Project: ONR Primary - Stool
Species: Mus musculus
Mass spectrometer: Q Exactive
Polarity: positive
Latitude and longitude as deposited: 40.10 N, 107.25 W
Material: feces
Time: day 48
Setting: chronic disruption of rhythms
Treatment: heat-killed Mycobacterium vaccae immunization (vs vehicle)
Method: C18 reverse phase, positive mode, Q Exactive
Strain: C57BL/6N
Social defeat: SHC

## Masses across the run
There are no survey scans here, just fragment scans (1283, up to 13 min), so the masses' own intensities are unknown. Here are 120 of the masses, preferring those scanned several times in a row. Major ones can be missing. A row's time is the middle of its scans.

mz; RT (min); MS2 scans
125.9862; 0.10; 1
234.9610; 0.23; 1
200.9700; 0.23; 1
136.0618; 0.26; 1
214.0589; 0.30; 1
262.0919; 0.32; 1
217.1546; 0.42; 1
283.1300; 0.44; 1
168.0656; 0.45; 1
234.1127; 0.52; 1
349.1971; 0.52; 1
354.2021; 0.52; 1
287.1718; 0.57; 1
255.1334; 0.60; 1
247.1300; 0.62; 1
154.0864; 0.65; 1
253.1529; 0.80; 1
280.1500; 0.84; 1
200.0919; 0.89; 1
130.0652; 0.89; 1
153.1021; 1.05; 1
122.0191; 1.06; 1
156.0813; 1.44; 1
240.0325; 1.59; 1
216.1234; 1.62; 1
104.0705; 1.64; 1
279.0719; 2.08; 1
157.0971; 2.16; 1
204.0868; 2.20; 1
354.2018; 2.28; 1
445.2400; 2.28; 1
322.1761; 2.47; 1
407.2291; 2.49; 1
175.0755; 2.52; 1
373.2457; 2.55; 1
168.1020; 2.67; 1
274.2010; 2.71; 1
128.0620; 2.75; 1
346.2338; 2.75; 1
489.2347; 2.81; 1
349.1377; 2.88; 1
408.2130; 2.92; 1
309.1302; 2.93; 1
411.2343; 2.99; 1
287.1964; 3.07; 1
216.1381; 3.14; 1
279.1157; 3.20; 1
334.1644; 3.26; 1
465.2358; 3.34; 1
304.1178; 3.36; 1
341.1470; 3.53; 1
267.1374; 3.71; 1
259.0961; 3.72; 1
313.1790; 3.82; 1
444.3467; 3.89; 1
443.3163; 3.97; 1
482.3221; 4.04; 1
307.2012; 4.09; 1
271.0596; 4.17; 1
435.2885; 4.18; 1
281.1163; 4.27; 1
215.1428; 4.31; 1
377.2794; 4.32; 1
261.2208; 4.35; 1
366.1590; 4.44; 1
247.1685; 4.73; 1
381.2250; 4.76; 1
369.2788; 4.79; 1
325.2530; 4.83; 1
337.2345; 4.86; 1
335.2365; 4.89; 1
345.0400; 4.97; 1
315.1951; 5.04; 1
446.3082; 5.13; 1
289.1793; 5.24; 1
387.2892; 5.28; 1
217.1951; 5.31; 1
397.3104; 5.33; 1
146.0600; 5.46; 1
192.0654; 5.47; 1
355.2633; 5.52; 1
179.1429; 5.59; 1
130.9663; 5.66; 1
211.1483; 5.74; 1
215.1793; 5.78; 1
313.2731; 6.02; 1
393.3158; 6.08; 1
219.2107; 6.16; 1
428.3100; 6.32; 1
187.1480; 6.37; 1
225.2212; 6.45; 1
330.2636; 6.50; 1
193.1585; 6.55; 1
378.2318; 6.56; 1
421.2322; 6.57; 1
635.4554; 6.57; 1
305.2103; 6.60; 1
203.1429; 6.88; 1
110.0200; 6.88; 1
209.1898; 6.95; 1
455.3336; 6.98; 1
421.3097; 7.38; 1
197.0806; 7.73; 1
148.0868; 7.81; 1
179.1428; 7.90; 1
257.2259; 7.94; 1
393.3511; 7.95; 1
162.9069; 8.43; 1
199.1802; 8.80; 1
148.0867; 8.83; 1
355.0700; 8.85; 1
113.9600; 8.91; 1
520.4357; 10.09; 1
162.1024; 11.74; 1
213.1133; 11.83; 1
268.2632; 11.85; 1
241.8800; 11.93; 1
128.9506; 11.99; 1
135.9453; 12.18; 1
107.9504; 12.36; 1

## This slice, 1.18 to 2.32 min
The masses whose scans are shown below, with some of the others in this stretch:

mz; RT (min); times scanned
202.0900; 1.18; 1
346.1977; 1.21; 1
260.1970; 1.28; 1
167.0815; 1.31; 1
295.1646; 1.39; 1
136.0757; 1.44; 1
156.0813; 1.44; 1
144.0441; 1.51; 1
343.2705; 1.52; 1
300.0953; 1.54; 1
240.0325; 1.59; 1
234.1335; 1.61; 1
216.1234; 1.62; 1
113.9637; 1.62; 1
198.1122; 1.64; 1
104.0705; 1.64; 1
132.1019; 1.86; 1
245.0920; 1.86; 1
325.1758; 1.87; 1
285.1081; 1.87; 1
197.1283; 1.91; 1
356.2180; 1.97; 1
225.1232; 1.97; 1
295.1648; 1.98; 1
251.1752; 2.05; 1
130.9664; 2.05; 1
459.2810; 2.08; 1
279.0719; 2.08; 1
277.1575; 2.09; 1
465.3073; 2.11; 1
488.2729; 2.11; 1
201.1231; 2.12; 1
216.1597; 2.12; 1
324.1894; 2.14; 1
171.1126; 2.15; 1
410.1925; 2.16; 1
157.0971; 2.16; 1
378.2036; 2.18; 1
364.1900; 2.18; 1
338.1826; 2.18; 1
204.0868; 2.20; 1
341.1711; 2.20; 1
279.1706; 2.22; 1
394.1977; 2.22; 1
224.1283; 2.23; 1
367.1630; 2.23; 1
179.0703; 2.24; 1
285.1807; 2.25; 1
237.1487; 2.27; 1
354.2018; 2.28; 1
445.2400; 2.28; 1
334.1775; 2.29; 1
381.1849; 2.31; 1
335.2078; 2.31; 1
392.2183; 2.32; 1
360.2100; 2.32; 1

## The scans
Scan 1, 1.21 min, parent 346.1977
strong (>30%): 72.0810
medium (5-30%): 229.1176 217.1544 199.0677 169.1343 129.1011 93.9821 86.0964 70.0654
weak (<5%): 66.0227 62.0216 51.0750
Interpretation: C15H28N3O6+; most likely C15H27N3O6 as [M+H]+. No structure assigned. Class: Carboxylic acids and derivatives.
Assigned peaks: m/z 229.1176 C10H17N2O4+; m/z 217.1544 C10H21N2O3+; m/z 169.1343 C9H17N2O+; m/z 86.0964 C5H12N+; m/z 72.0810 C4H10N+; m/z 70.0654 C4H8N+

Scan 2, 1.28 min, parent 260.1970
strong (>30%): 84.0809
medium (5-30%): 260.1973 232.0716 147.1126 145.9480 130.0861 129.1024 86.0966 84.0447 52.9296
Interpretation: [M+H]+ of H-Lys-Leu-OH (C12H25N3O3); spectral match. CC(C)CC(NC(=O)C(N)CCCCN)C(=O)O Alternative with the same formula: Lysyl-Isoleucine (CCC(C)C(NC(=O)C(N)CCCCN)C(=O)O).
Assigned peaks: m/z 260.1973 C12H26N3O3+ (precursor); m/z 147.1126 C6H15N2O2+; m/z 130.0861 C6H12NO2+; m/z 129.1024 C6H13N2O+; m/z 86.0966 C5H12N+; m/z 84.0809 C5H10N+

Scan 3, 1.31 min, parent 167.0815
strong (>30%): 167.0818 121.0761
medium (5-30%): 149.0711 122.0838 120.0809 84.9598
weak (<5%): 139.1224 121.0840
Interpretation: C8H11N2O2+; most likely C8H10N2O2 as [M+H]+. No structure assigned.
Assigned peaks: m/z 167.0818 C8H11N2O2+ (precursor); m/z 149.0711 C8H9N2O+; m/z 122.0838 C7H10N2+•; m/z 121.0761 C7H9N2+

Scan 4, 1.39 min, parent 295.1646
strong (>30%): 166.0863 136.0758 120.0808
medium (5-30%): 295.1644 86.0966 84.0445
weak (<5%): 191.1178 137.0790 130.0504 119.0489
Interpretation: [M+H]+ of C15H22N2O4. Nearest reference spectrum H-Tyr-Leu-OH, CC(C)CC(NC(=O)C(N)Cc1ccc(O)cc1)C(=O)O; the fit is partial, so an isomer is as likely.
Assigned peaks: m/z 295.1644 C15H23N2O4+ (precursor); m/z 166.0863 C9H12NO2+; m/z 136.0758 C8H10NO+; m/z 120.0808 C8H10N+; m/z 119.0489 C8H7O+; m/z 86.0966 C5H12N+; m/z 84.0445 C4H6NO+

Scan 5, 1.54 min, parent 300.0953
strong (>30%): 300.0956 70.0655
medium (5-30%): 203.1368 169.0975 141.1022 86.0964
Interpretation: Small ions: 169.0975 C8H13N2O2+, 141.1022 C7H13N2O+, 86.0964 C5H12N+, 70.0655 C4H8N+.

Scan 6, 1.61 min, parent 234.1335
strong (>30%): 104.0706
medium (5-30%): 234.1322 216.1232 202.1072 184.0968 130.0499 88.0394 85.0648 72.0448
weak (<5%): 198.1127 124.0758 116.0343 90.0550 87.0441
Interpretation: [M+H]+ of C10H19NO5; best candidate, uncertain: Methyl pantothenate, COC(=O)CCNC(=O)C(O)C(C)(C)CO.
Structure candidates for C10H19NO5 [M+H]+, most likely first: 0.65 Methyl pantothenate, COC(=O)CCNC(=O)C(O)C(C)(C)CO; 0.35 not listed
Assigned peaks: m/z 234.1322 C10H20NO5+ (precursor); m/z 216.1232 C10H18NO4+; m/z 202.1072 C9H16NO4+; m/z 184.0968 C9H14NO3+; m/z 130.0499 C5H8NO3+; m/z 124.0758 C7H10NO+; m/z 104.0706 C4H10NO2+; m/z 88.0394 C3H6NO2+; m/z 87.0441 C4H7O2+; m/z 85.0648 C5H9O+; m/z 72.0448 C3H6NO+

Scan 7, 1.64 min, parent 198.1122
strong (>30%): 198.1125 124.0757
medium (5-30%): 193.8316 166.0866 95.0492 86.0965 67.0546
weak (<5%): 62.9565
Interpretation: Appears at about the same time as scan 6, and together they fit one molecule, C10H19NO5, as [M+H]+ there and [M+H-2H2O]+ here. The ion is then C10H16NO3+.
Assigned peaks: m/z 198.1125 C10H16NO3+ (precursor); m/z 166.0866 C9H12NO2+; m/z 124.0757 C7H10NO+; m/z 95.0492 C6H7O+; m/z 86.0965 C5H12N+; m/z 67.0546 C5H7+

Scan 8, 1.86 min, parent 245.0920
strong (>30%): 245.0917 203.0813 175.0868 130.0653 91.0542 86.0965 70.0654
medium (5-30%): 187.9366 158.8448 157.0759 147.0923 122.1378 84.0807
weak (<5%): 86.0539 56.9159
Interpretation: C13H13N2O3+; most likely C13H12N2O3 as [M+H]+. No structure assigned.
Structure candidates for C13H12N2O3 [M+H]+, most likely first: 0.48 1-acetyl-3-benzylidenepiperazine-2,5-dione, CC(=O)N1CC(=O)NC(=Cc2ccccc2)C1=O; 0.52 not listed
Assigned peaks: m/z 245.0917 C13H13N2O3+ (precursor); m/z 203.0813 C11H11N2O2+; m/z 175.0868 C10H11N2O+; m/z 157.0759 C10H9N2+; m/z 147.0923 C9H11N2+; m/z 130.0653 C9H8N+; m/z 91.0542 C7H7+; m/z 70.0654 C4H8N+

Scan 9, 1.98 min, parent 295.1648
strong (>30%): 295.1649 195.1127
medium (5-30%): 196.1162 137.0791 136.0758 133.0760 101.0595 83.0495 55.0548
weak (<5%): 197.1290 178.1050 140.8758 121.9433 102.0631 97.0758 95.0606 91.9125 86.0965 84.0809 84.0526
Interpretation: The ion is C15H23N2O4+.
Assigned peaks: m/z 295.1649 C15H23N2O4+ (precursor); m/z 197.1290 C10H17N2O2+; m/z 195.1127 C10H15N2O2+; m/z 136.0758 C8H10NO+; m/z 133.0760 C8H9N2+; m/z 101.0595 C5H9O2+; m/z 95.0606 C5H7N2+; m/z 86.0965 C5H12N+; m/z 83.0495 C5H7O+; m/z 55.0548 C4H7+

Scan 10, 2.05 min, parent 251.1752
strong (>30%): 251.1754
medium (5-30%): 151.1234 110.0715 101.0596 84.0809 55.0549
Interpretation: The ion is C14H23N2O2+.
Assigned peaks: m/z 251.1754 C14H23N2O2+ (precursor); m/z 151.1234 C9H15N2+; m/z 101.0596 C5H9O2+; m/z 84.0809 C5H10N+; m/z 55.0549 C4H7+

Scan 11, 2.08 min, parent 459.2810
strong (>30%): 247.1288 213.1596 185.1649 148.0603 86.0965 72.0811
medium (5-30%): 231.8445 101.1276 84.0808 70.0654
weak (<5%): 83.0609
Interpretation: The ion is C21H39N4O7+. Class: Polypeptides.
Assigned peaks: m/z 247.1288 C10H19N2O5+; m/z 213.1596 C11H21N2O2+; m/z 185.1649 C10H21N2O+; m/z 148.0603 C5H10NO4+; m/z 86.0965 C5H12N+; m/z 84.0808 C5H10N+; m/z 83.0609 C4H7N2+; m/z 72.0811 C4H10N+; m/z 70.0654 C4H8N+

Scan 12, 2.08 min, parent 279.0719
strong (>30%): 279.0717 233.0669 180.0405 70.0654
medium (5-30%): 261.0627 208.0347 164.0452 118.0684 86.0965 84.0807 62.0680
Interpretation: C11H11N4O5+; most likely C11H10N4O5 as [M+H]+. No structure assigned. Class: Carboxylic acids and derivatives.
Structure candidates for C11H10N4O5 [M+H]+, most likely first: 0.13 CC(NC(=O)c1ccc2c(=O)[nH]c(=O)[nH]c2n1)C(=O)O (in silico); 0.87 not listed
Assigned peaks: m/z 279.0717 C11H11N4O5+ (precursor); m/z 261.0627 C11H9N4O4+; m/z 233.0669 C10H9N4O3+; m/z 208.0347 C8H6N3O4+; m/z 180.0405 C7H6N3O3+; m/z 164.0452 C7H6N3O2+

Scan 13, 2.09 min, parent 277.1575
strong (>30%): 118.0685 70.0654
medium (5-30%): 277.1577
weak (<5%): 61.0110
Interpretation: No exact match. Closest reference: Met-Leu, CSCCC(N)C(=O)NC(CC(C)C)C(=O)O ([M+H]+ 263.1424), shifted by +14.0157 (+CH2). Likely C12H24N2O3S, observed as [M+H]+. Suggests one more CH2 (methylated form or homolog). The formula is firmer than the structure.
Assigned peaks: m/z 277.1577 C12H25N2O3S+ (precursor); m/z 118.0685 C5H12NS+; m/z 70.0654 C4H8N+; m/z 61.0110 C2H5S+

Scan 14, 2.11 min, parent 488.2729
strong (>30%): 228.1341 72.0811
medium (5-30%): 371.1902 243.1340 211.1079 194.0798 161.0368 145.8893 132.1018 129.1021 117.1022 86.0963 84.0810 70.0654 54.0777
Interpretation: C21H38N5O8+; most likely C21H37N5O8 as [M+H]+. No structure assigned.
Structure candidates for C21H37N5O8 [M+H]+, most likely first: 0.09 CC(C)CC(NC(=O)C(CCC(=O)O)NC(=O)C(CCC(N)=O)NC(=O)C(N)C(C)C)C(=O)O (in silico); 0.04 CCC(C)C(NC(=O)C(CCC(=O)O)NC(=O)C(CCC(N)=O)NC(=O)C(N)C(C)C)C(=O)O (in silico); 0.87 not listed
Assigned peaks: m/z 243.1340 C11H19N2O4+; m/z 228.1341 C10H18N3O3+; m/z 211.1079 C10H15N2O3+; m/z 194.0798 C8H10N4O2+•; m/z 132.1018 C6H14NO2+; m/z 129.1021 C6H13N2O+; m/z 117.1022 C5H13N2O+; m/z 86.0963 C5H12N+; m/z 84.0810 C5H10N+; m/z 72.0811 C4H10N+; m/z 70.0654 C4H8N+

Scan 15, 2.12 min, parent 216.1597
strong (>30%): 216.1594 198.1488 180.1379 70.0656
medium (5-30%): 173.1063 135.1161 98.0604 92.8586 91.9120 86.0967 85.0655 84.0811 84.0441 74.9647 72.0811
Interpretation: C11H22NO3+; most likely C11H21NO3 as [M+H]+. No structure assigned.
Assigned peaks: m/z 216.1594 C11H22NO3+ (precursor); m/z 198.1488 C11H20NO2+; m/z 180.1379 C11H18NO+; m/z 135.1161 C10H15+; m/z 98.0604 C5H8NO+; m/z 86.0967 C5H12N+; m/z 85.0655 C5H9O+; m/z 84.0811 C5H10N+; m/z 84.0441 C4H6NO+; m/z 72.0811 C4H10N+; m/z 70.0656 C4H8N+

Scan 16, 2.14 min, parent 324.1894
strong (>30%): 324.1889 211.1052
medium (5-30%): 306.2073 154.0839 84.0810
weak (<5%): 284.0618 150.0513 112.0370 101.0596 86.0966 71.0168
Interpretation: C14H27N3NaO4+; most likely C14H27N3O4 as [M+Na]+. No structure assigned.
Assigned peaks: m/z 324.1889 C14H27N3NaO4+ (precursor); m/z 211.1052 C8H16N2NaO3+; m/z 154.0839 C6H13NNaO2+; m/z 150.0513 C3H8N3O4+; m/z 112.0370 C3H7NNaO2+; m/z 86.0966 C5H12N+; m/z 84.0810 C5H10N+

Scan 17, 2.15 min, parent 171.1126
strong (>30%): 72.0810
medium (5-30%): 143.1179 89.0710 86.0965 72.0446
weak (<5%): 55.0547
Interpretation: The ion is C8H15N2O2+. Class: Carboxylic acids and derivatives.
Assigned peaks: m/z 143.1179 C7H15N2O+; m/z 89.0710 C3H9N2O+; m/z 86.0965 C5H12N+; m/z 72.0810 C4H10N+; m/z 72.0446 C3H6NO+

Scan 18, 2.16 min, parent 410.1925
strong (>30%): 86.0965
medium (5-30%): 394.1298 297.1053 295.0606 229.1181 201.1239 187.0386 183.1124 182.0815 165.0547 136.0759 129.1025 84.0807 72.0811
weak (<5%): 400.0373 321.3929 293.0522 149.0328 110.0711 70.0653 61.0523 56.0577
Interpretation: C19H28N3O7+; most likely C19H27N3O7 as [M+H]+. No structure assigned.
Structure candidates for C19H27N3O7 [M+H]+, most likely first: 0.17 Leu-Asp-Tyr, CC(C)CC(N)C(=O)NC(CC(=O)O)C(=O)NC(Cc1ccc(O)cc1)C(=O)O; 0.10 Ile-Asp-Tyr, CCC(C)C(N)C(=O)NC(CC(=O)O)C(=O)NC(Cc1ccc(O)cc1)C(=O)O; 0.73 not listed
Assigned peaks: m/z 229.1181 C10H17N2O4+; m/z 201.1239 C9H17N2O3+; m/z 187.0386 C11H7O3+; m/z 183.1124 C9H15N2O2+; m/z 182.0815 C9H12NO3+; m/z 165.0547 C9H9O3+; m/z 136.0759 C8H10NO+; m/z 129.1025 C6H13N2O+; m/z 86.0965 C5H12N+; m/z 84.0807 C5H10N+; m/z 72.0811 C4H10N+; m/z 70.0653 C4H8N+

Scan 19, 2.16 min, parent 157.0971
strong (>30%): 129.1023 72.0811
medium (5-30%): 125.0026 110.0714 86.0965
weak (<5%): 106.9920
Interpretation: The ion is C7H13N2O2+.
Assigned peaks: m/z 129.1023 C6H13N2O+; m/z 86.0965 C5H12N+; m/z 72.0811 C4H10N+

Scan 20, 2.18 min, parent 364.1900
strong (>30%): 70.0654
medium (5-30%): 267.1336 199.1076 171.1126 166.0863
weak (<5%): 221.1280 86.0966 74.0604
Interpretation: Ranked ion formulas (unconfirmed): C15H30N3O5S+, score 0.79. Top candidate: [M+H]+ of C15H29N3O5S. Assuming C15H30N3O5S+: fragments: 267.1336 C13H19N2O4+, 199.1076 C9H15N2O3+, 171.1126 C8H15N2O2+, 166.0863 C9H12NO2+, 70.0654 C4H8N+.

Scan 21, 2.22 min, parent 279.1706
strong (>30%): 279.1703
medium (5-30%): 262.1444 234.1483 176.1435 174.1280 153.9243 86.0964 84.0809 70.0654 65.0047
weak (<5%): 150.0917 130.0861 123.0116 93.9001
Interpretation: [M+H]+ of C15H22N2O3; best candidate, uncertain: Feruloylcadaverine, COc1cc(C=CC(=O)NCCCCCN)ccc1O. Class: Cinnamic acids and derivatives. This scan alone may not settle the call.
Structure candidates for C15H22N2O3 [M+H]+, most likely first: 0.56 Feruloylcadaverine, COc1cc(C=CC(=O)NCCCCCN)ccc1O; 0.44 not listed
Assigned peaks: m/z 279.1703 C15H23N2O3+ (precursor); m/z 262.1444 C15H20NO3+; m/z 234.1483 C14H20NO2+; m/z 176.1435 C12H18N+; m/z 174.1280 C12H16N+; m/z 150.0917 C9H12NO+; m/z 130.0861 C6H12NO2+; m/z 86.0964 C5H12N+; m/z 84.0809 C5H10N+; m/z 70.0654 C4H8N+

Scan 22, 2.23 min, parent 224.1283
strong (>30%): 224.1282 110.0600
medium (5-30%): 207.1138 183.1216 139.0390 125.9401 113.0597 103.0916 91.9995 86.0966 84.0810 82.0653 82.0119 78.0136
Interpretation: Tentative composition C12H18NO3+.
Assigned peaks: m/z 224.1282 C12H18NO3+ (precursor); m/z 139.0390 C7H7O3+; m/z 113.0597 C6H9O2+; m/z 110.0600 C6H8NO+; m/z 86.0966 C5H12N+; m/z 84.0810 C5H10N+; m/z 82.0653 C5H8N+

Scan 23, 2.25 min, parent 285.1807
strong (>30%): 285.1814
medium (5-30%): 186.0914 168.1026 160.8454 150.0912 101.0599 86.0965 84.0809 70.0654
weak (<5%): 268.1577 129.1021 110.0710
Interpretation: The ion is C14H25N2O4+. Class: Carboxylic acids and derivatives.
Assigned peaks: m/z 285.1814 C14H25N2O4+ (precursor); m/z 186.0914 C12H12NO+; m/z 168.1026 C9H14NO2+; m/z 150.0912 C9H12NO+; m/z 129.1021 C6H13N2O+; m/z 101.0599 C5H9O2+; m/z 86.0965 C5H12N+; m/z 84.0809 C5H10N+; m/z 70.0654 C4H8N+

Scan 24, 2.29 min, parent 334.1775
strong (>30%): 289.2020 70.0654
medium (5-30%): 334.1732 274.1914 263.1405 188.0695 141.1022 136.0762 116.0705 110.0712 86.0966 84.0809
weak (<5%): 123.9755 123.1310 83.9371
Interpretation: Ranked ion formulas (unconfirmed): C15H29NO5P+, score 0.71. Top candidate: [M+H]+ of C15H28NO5P. Assuming C15H29NO5P+: assigned product ions: 263.1405 C12H24O4P+, 136.0762 C8H10NO+, 116.0705 C5H10NO2+, 86.0966 C5H12N+, 84.0809 C5H10N+, 70.0654 C4H8N+.

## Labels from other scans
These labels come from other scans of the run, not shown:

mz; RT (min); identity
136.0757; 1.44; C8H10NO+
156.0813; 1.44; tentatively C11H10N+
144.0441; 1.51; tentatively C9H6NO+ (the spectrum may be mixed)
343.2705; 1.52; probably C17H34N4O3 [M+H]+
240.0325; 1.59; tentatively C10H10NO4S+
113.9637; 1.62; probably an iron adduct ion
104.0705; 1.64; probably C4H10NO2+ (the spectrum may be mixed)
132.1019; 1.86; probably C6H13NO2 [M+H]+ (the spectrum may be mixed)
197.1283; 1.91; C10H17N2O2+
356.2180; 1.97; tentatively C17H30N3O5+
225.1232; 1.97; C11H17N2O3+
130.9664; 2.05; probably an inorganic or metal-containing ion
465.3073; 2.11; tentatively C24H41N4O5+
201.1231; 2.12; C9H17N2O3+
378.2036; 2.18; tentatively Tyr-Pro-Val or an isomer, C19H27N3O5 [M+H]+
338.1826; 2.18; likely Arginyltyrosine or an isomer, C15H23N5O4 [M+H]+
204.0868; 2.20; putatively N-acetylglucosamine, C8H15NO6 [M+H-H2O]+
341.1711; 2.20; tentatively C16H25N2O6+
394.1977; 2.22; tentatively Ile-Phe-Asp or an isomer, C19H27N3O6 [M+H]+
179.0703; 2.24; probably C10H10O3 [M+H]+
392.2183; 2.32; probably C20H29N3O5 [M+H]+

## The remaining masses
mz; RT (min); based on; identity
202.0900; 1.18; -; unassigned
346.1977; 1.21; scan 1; probably C15H27N3O6 [M+H]+
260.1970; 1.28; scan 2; putatively H-Lys-Leu-OH or an isomer, C12H25N3O3 [M+H]+
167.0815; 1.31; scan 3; probably C8H10N2O2 [M+H]+
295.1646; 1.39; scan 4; tentatively H-Tyr-Leu-OH or an isomer, C15H22N2O4 [M+H]+
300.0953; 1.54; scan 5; unassigned
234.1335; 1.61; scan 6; tentatively Methyl pantothenate, C10H19NO5 [M+H]+
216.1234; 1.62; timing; probably [M+H-H2O]+ of the molecule that gives 234.1335 (tentatively Methyl pantothenate)
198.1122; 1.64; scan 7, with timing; probably [M+H-2H2O]+ of the molecule that gives 234.1335 (tentatively Methyl pantothenate)
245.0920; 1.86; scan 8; probably C13H12N2O3 [M+H]+
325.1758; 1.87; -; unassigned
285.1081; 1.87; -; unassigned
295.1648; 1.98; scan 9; C15H23N2O4+
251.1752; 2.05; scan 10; C14H23N2O2+
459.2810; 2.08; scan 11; C21H39N4O7+
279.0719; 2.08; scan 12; probably C11H10N4O5 [M+H]+
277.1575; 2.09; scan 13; probably C12H24N2O3S [M+H]+
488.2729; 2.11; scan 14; probably C21H37N5O8 [M+H]+
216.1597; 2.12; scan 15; probably C11H21NO3 [M+H]+
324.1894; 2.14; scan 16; probably C14H27N3O4 [M+Na]+
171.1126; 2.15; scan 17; C8H15N2O2+
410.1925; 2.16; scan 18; probably C19H27N3O7 [M+H]+
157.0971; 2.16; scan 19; C7H13N2O2+
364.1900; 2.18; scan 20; unassigned
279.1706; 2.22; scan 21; tentatively Feruloylcadaverine, C15H22N2O3 [M+H]+
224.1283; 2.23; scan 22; tentatively C12H18NO3+
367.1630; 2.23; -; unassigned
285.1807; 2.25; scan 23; C14H25N2O4+
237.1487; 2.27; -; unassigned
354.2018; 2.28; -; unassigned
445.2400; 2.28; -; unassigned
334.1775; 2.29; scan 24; unassigned
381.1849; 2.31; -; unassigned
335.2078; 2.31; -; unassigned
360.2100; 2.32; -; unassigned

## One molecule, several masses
- At 1.61 min, 3 masses probably come from one molecule, tentatively Methyl pantothenate (C10H19NO5): 234.1335 [M+H]+, 216.1234 [M+H-H2O]+ and 198.1122 [M+H-2H2O]+.